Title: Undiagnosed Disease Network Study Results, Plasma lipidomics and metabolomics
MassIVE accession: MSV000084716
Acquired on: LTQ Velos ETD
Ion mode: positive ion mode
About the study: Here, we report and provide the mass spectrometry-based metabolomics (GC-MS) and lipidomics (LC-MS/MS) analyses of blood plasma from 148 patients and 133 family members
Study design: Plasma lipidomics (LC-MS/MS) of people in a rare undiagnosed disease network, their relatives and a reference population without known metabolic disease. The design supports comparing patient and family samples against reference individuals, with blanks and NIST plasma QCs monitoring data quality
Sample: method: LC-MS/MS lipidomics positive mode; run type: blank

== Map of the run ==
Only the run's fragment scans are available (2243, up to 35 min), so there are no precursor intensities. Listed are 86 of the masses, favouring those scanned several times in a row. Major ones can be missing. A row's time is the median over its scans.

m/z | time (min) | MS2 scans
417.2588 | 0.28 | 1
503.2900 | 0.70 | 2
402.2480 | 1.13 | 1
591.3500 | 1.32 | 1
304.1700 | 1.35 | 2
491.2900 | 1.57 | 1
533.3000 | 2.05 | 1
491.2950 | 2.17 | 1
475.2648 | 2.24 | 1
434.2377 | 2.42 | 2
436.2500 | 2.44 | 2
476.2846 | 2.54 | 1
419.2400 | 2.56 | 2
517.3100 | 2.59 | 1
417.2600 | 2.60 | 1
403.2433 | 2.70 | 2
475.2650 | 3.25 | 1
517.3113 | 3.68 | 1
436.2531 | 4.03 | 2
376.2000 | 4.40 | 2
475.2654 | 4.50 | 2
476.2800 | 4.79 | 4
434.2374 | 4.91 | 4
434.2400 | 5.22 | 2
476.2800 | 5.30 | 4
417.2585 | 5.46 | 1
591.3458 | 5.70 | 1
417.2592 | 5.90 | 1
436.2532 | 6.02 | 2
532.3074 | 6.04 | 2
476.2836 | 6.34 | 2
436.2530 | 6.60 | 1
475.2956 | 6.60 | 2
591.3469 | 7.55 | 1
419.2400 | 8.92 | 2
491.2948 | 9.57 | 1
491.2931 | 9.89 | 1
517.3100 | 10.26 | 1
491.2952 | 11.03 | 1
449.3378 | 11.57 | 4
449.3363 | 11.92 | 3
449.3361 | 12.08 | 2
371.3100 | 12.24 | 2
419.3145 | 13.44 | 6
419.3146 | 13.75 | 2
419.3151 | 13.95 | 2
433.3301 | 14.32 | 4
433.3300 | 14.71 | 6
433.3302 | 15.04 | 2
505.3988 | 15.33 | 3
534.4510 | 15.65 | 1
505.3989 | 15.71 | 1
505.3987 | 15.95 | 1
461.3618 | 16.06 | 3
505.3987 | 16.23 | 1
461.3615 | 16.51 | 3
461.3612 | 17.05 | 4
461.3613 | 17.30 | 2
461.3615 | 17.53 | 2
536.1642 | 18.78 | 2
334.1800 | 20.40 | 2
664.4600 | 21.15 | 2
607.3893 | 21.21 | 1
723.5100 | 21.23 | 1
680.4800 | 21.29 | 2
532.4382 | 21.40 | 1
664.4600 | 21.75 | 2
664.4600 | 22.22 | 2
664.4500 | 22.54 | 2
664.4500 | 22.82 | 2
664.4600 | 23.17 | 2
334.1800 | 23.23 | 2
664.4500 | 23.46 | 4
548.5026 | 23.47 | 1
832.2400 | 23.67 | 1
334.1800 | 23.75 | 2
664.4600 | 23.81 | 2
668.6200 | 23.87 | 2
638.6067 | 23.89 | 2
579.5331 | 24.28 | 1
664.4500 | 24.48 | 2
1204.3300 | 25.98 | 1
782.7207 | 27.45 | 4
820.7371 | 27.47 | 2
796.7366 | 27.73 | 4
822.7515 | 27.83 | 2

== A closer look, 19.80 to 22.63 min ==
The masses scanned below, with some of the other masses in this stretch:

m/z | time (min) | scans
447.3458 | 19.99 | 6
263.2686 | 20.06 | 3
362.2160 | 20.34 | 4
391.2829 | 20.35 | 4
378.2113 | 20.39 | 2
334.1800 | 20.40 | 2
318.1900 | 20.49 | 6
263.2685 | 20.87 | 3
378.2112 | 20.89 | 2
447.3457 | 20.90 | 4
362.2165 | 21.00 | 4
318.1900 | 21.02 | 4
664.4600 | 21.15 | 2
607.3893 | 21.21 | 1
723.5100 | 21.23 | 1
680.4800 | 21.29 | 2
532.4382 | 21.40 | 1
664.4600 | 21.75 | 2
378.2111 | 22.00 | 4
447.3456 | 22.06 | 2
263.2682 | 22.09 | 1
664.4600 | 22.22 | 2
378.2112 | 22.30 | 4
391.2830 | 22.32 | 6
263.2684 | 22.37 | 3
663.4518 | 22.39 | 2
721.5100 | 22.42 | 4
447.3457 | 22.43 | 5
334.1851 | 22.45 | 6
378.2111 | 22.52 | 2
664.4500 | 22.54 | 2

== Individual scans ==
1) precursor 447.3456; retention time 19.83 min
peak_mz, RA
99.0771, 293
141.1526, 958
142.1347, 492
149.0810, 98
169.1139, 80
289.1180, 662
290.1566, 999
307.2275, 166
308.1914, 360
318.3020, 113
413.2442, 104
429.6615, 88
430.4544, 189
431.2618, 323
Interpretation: Ion formula probably C28H47O4+. A better scan would help confirm this. Much of the strong signal is not assigned to this ion.

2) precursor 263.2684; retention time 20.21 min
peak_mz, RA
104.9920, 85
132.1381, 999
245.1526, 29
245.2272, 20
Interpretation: Ion formula probably C14H35N2O2+. Estimated probability 0.74.
Assigned peaks:
  132.1381 C7H18NO+

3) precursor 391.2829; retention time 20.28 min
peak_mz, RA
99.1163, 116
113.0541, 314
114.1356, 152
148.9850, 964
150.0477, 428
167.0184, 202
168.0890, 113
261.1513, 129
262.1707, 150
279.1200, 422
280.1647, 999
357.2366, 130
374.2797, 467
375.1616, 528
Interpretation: The ion is C24H39O4+. A better scan would help confirm this.

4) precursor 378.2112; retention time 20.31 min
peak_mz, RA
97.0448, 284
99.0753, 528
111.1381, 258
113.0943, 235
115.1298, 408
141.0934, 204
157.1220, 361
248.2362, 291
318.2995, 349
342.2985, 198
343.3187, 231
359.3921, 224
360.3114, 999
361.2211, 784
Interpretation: Ion formula probably C17H32NO8+. A better scan would help confirm this.

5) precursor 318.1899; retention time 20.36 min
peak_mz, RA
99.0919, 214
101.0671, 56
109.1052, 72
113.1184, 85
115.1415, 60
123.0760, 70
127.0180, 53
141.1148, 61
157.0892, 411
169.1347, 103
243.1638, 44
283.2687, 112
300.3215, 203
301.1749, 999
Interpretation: The ion is C15H28NO6+. A better scan would help confirm this. Much of the strong signal is not assigned to this ion.

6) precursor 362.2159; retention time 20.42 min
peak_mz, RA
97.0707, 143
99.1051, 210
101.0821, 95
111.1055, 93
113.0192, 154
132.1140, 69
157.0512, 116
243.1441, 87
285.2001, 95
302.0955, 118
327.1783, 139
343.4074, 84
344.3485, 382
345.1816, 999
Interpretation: The ion is C17H32NO7+. A better scan would help confirm this.

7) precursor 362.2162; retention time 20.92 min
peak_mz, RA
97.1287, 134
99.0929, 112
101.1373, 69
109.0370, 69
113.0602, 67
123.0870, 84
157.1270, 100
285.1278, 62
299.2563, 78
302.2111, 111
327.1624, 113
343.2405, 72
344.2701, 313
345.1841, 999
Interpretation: The ion is C17H32NO7+. A better scan would help confirm this.

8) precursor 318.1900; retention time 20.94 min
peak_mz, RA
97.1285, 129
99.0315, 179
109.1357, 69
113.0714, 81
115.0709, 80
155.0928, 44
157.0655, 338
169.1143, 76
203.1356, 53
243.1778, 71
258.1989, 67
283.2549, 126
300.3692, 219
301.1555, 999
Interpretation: The ion is C15H28NO6+. A better scan would help confirm this. Much of the strong signal is not assigned to this ion.

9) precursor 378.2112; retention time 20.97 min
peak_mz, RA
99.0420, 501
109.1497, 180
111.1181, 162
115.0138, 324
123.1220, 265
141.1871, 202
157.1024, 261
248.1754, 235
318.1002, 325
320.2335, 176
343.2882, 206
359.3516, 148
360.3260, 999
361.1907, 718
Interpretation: Ion formula probably C17H32NO8+. A better scan would help confirm this.

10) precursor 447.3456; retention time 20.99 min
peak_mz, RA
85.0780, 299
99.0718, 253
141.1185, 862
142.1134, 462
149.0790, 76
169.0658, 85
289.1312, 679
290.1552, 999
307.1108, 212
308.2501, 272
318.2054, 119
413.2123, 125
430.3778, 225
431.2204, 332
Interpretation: Ion formula probably C28H47O4+. A better scan would help confirm this. Much of the strong signal is not assigned to this ion.

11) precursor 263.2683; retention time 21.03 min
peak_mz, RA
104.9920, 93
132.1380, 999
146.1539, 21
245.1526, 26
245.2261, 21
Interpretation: Ion formula probably C14H35N2O2+. Estimated probability 0.74.
Assigned peaks:
  132.1380 C7H18NO+

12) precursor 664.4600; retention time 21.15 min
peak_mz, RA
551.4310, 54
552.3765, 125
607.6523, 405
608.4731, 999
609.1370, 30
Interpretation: Ion formula probably C42H64O4P+. What was isolated is the M+1 isotope of that ion.

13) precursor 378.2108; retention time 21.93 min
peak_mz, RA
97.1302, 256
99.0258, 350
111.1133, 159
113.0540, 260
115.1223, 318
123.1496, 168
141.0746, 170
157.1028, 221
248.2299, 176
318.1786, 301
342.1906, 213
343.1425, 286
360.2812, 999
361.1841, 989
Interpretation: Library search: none. No confident formula. Mass differences fit NH3 to 361.1841, 2 H2O to 342.1906. Low-mass fragments fit 115.1223 C6H15N2+.

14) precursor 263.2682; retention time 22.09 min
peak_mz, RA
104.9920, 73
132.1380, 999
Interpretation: Ion formula probably C14H35N2O2+. Estimated probability 0.74.
Assigned peaks:
  132.1380 C7H18NO+

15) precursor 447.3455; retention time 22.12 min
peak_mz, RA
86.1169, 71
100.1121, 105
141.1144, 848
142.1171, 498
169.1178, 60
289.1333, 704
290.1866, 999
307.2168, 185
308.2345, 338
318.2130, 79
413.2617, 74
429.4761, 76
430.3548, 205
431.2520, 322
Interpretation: Ion formula probably C28H47O4+. A better scan would help confirm this. Much of the strong signal is not assigned to this ion.

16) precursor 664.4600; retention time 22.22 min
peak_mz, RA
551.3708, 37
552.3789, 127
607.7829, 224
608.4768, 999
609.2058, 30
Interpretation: Ion formula probably C42H64O4P+. What was isolated is the M+1 isotope of that ion.

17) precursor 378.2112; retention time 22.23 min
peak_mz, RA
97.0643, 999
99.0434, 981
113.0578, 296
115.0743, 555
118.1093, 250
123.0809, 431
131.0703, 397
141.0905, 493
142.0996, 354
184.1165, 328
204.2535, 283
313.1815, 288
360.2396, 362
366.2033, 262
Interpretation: Ion formula probably C17H32NO8+. A better scan would help confirm this. Estimated probability 0.79.
Assigned peaks:
  97.0643 C6H9O+
  99.0434 C5H7O2+
  115.0743 C6H11O2+
  123.0809 C8H11O+
  131.0703 C6H11O3+
  141.0905 C8H13O2+

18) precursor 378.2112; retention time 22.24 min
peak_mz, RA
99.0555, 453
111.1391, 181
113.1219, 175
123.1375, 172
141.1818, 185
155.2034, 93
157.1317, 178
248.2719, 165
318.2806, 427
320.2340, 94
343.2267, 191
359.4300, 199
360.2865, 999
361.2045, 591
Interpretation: Ion formula probably C17H32NO8+. A better scan would help confirm this.

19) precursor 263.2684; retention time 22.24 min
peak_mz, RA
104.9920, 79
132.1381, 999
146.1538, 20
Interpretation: Ion formula probably C14H35N2O2+. Estimated probability 0.74.
Assigned peaks:
  132.1381 C7H18NO+

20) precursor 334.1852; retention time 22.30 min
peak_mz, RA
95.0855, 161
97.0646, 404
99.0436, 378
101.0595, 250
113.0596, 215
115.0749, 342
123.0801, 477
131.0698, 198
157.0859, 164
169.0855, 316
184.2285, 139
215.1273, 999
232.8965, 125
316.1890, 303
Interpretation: Ion formula probably C15H28NO7+. A better scan would help confirm this. Estimated probability 0.65.
Assigned peaks:
  95.0855 C7H11+
  97.0646 C6H9O+
  99.0436 C5H7O2+
  101.0595 C5H9O2+
  113.0596 C6H9O2+
  115.0749 C6H11O2+
  123.0801 C8H11O+
  131.0698 C6H11O3+
  157.0859 C8H13O3+
  169.0855 C9H13O3+
  215.1273 C11H19O4+

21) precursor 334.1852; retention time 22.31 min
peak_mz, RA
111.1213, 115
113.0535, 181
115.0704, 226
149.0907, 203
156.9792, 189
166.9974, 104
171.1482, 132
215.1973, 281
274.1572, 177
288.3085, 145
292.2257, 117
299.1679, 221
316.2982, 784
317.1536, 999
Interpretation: Ion formula probably C15H28NO7+. A better scan would help confirm this.

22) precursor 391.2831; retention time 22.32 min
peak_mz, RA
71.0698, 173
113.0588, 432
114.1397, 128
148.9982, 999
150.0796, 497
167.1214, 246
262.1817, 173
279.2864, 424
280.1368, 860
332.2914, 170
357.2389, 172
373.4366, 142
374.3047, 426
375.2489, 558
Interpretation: Ion formula probably C24H39O4+. Much of the strong signal is not assigned to this ion.

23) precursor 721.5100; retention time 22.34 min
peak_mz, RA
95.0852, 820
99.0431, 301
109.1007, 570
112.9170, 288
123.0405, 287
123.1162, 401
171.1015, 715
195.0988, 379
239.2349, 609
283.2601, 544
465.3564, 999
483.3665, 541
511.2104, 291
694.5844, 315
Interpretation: A weak lead: PS O-31:2, C37H70NO9P, [M+NH4]+. Estimated probability 0.51.
Assigned peaks:
  95.0852 C7H11+
  99.0431 C5H7O2+
  109.1007 C8H13+
  123.0405 C2H7N2O4+
  123.1162 C9H15+
  171.1015 C9H15O3+
  239.2349 C16H31O+
  465.3564 C28H49O5+

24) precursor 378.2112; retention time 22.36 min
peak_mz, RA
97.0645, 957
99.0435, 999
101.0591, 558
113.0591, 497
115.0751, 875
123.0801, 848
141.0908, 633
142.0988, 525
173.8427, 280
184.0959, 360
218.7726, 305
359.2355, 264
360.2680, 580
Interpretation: Ion formula probably C17H32NO8+. A better scan would help confirm this. Estimated probability 0.77.
Assigned peaks:
  97.0645 C6H9O+
  99.0435 C5H7O2+
  101.0591 C5H9O2+
  113.0591 C6H9O2+
  115.0751 C6H11O2+
  123.0801 C8H11O+
  141.0908 C8H13O2+
  184.0959 C9H14NO3+

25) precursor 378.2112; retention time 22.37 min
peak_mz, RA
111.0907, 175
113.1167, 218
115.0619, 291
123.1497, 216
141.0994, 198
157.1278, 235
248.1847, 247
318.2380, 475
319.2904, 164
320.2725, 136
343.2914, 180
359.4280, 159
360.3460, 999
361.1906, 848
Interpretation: Ion formula probably C17H32NO8+. A better scan would help confirm this.

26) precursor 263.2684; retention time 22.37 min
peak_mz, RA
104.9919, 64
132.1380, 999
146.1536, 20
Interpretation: Ion formula probably C14H35N2O2+. Estimated probability 0.74.
Assigned peaks:
  132.1380 C7H18NO+

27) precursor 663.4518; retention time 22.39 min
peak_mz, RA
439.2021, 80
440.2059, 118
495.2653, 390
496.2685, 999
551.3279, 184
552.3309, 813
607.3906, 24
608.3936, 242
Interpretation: [M+H]+ of C42H63O4P, probably Tris(2,4-di-tert-butylphenyl)phosphate, CC(C)(C)c1ccc(OP(=O)(Oc2ccc(C(C)(C)C)cc2C(C)(C)C)Oc2ccc(C(C)(C)C)cc2C(C)(C)C)c(C(C)(C)C)c1.

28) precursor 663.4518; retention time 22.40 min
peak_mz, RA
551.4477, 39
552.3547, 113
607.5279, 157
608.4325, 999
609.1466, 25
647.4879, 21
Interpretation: [M+H]+ of C42H63O4P, probably Tris(2,4-di-tert-butylphenyl)phosphate, CC(C)(C)c1ccc(OP(=O)(Oc2ccc(C(C)(C)C)cc2C(C)(C)C)Oc2ccc(C(C)(C)C)cc2C(C)(C)C)c(C(C)(C)C)c1. Estimated probability 0.77. Likely class: Organic phosphoric acids and derivatives. A better scan would help confirm this.
Assigned peaks:
  608.4325 C39H61O3P+•
Structure candidates for C42H63O4P [M+H]+, most likely first:
  0.77 Tris(2,4-di-tert-butylphenyl)phosphate, CC(C)(C)c1ccc(OP(=O)(Oc2ccc(C(C)(C)C)cc2C(C)(C)C)Oc2ccc(C(C)(C)C)cc2C(C)(C)C)c(C(C)(C)C)c1
  0.23 none of these

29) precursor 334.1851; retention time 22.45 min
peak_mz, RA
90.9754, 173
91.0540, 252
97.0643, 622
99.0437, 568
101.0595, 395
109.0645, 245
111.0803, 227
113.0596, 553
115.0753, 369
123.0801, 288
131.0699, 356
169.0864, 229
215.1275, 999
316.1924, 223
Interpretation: Ion formula probably C15H28NO7+. This spectrum alone may not be enough to confirm it. Estimated probability 0.82.
Assigned peaks:
  91.0540 C7H7+
  97.0643 C6H9O+
  99.0437 C5H7O2+
  101.0595 C5H9O2+
  109.0645 C7H9O+
  111.0803 C7H11O+
  113.0596 C6H9O2+
  115.0753 C6H11O2+
  123.0801 C8H11O+
  131.0699 C6H11O3+
  169.0864 C9H13O3+
  215.1275 C11H19O4+

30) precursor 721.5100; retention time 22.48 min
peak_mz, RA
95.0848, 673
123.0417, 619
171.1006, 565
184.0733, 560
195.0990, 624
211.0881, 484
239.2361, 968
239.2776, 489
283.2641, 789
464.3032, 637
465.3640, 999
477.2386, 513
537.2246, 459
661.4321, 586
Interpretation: Ion formula probably C37H74N2O9P+. Estimated probability 0.51.
Assigned peaks:
  95.0848 C7H11+
  171.1006 C9H15O3+
  184.0733 C5H15NO4P+
  239.2361 C16H31O+
  283.2641 C18H35O2+
  661.4321 C34H64NO9P+•

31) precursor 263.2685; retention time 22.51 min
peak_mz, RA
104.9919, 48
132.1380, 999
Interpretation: Ion formula probably C14H35N2O2+. Estimated probability 0.74.
Assigned peaks:
  132.1380 C7H18NO+

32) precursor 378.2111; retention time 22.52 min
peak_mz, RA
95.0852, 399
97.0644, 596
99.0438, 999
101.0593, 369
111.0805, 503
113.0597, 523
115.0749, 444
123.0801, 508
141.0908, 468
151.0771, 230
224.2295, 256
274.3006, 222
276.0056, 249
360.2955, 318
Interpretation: Ion formula probably C17H32NO8+. A better scan would help confirm this. Estimated probability 0.74.
Assigned peaks:
  95.0852 C7H11+
  97.0644 C6H9O+
  99.0438 C5H7O2+
  101.0593 C5H9O2+
  111.0805 C7H11O+
  113.0597 C6H9O2+
  115.0749 C6H11O2+
  123.0801 C8H11O+
  141.0908 C8H13O2+

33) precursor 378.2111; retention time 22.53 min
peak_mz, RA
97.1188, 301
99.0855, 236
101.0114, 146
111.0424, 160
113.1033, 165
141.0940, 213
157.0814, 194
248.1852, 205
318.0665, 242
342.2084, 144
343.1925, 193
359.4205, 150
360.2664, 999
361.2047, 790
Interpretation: Ion formula probably C17H32NO8+. A better scan would help confirm this.

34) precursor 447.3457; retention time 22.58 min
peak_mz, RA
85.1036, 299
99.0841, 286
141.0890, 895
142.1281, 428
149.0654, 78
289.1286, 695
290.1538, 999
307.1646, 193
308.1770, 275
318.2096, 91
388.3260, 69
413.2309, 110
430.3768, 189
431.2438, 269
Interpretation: Ion formula probably C28H47O4+. Much of the strong signal is not assigned to this ion.

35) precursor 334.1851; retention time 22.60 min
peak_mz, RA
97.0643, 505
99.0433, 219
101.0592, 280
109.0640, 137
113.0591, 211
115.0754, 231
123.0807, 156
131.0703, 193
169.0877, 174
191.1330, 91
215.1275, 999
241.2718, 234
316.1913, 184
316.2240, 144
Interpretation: Ion formula probably C15H28NO7+. This spectrum alone may not be enough to confirm it. Estimated probability 0.82.
Assigned peaks:
  97.0643 C6H9O+
  99.0433 C5H7O2+
  101.0592 C5H9O2+
  109.0640 C7H9O+
  113.0591 C6H9O2+
  115.0754 C6H11O2+
  123.0807 C8H11O+
  131.0703 C6H11O3+
  169.0877 C12H11N+•
  215.1275 C11H19O4+

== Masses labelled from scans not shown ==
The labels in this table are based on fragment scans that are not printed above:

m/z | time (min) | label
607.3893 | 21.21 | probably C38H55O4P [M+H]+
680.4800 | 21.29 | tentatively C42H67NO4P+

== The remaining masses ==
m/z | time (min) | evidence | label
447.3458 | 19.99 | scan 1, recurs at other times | tentatively C28H47O4+ (the spectrum may be mixed) (perhaps background, or a peak's tail)
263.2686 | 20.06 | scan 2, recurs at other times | tentatively C14H35N2O2+ (perhaps background, or a peak's tail)
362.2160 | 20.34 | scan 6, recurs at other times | probably C17H32NO7+ (perhaps background, or a peak's tail)
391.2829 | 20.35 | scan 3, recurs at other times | probably C24H39O4+ (perhaps background, or a peak's tail)
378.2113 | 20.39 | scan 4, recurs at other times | tentatively C17H32NO8+ (perhaps background, or a peak's tail)
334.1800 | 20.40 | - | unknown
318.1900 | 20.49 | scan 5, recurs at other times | probably C15H28NO6+ (the spectrum may be mixed) (perhaps background, or a peak's tail)
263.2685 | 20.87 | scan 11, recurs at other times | tentatively C14H35N2O2+ (perhaps background, or a peak's tail)
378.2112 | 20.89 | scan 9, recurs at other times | tentatively C17H32NO8+ (perhaps background, or a peak's tail)
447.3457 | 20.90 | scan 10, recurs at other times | tentatively C28H47O4+ (the spectrum may be mixed) (perhaps background, or a peak's tail)
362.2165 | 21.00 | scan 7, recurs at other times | probably C17H32NO7+ (perhaps background, or a peak's tail)
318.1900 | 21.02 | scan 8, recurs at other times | probably C15H28NO6+ (the spectrum may be mixed) (perhaps background, or a peak's tail)
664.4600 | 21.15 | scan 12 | perhaps an isotope peak of C42H64O4P+
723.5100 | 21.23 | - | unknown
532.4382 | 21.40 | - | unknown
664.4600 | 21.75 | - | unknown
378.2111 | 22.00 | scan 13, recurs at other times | unknown (perhaps background, or a peak's tail)
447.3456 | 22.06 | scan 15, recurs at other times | tentatively C28H47O4+ (the spectrum may be mixed) (perhaps background, or a peak's tail)
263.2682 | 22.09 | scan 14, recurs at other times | tentatively C14H35N2O2+ (perhaps background, or a peak's tail)
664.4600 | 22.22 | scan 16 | perhaps an isotope peak of C42H64O4P+
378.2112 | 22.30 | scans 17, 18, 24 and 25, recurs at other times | tentatively C17H32NO8+ (perhaps background, or a peak's tail)
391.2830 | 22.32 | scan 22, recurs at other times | tentatively C24H39O4+ (the spectrum may be mixed) (perhaps background, or a peak's tail)
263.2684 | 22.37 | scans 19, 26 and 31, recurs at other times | tentatively C14H35N2O2+ (perhaps background, or a peak's tail)
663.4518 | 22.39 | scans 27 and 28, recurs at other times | likely Tris(2,4-di-tert-butylphenyl)phosphate, C42H63O4P [M+H]+, usually a lab contaminant (perhaps background, or a peak's tail)
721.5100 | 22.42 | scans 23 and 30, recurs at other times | tentatively PS O-31:2, C37H70NO9P [M+NH4]+ (perhaps background, or a peak's tail)
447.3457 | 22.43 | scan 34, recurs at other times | tentatively C28H47O4+ (the spectrum may be mixed) (perhaps background, or a peak's tail)
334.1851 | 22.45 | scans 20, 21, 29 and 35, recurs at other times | tentatively C15H28NO7+ (perhaps background, or a peak's tail)
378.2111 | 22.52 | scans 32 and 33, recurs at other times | tentatively C17H32NO8+ (perhaps background, or a peak's tail)
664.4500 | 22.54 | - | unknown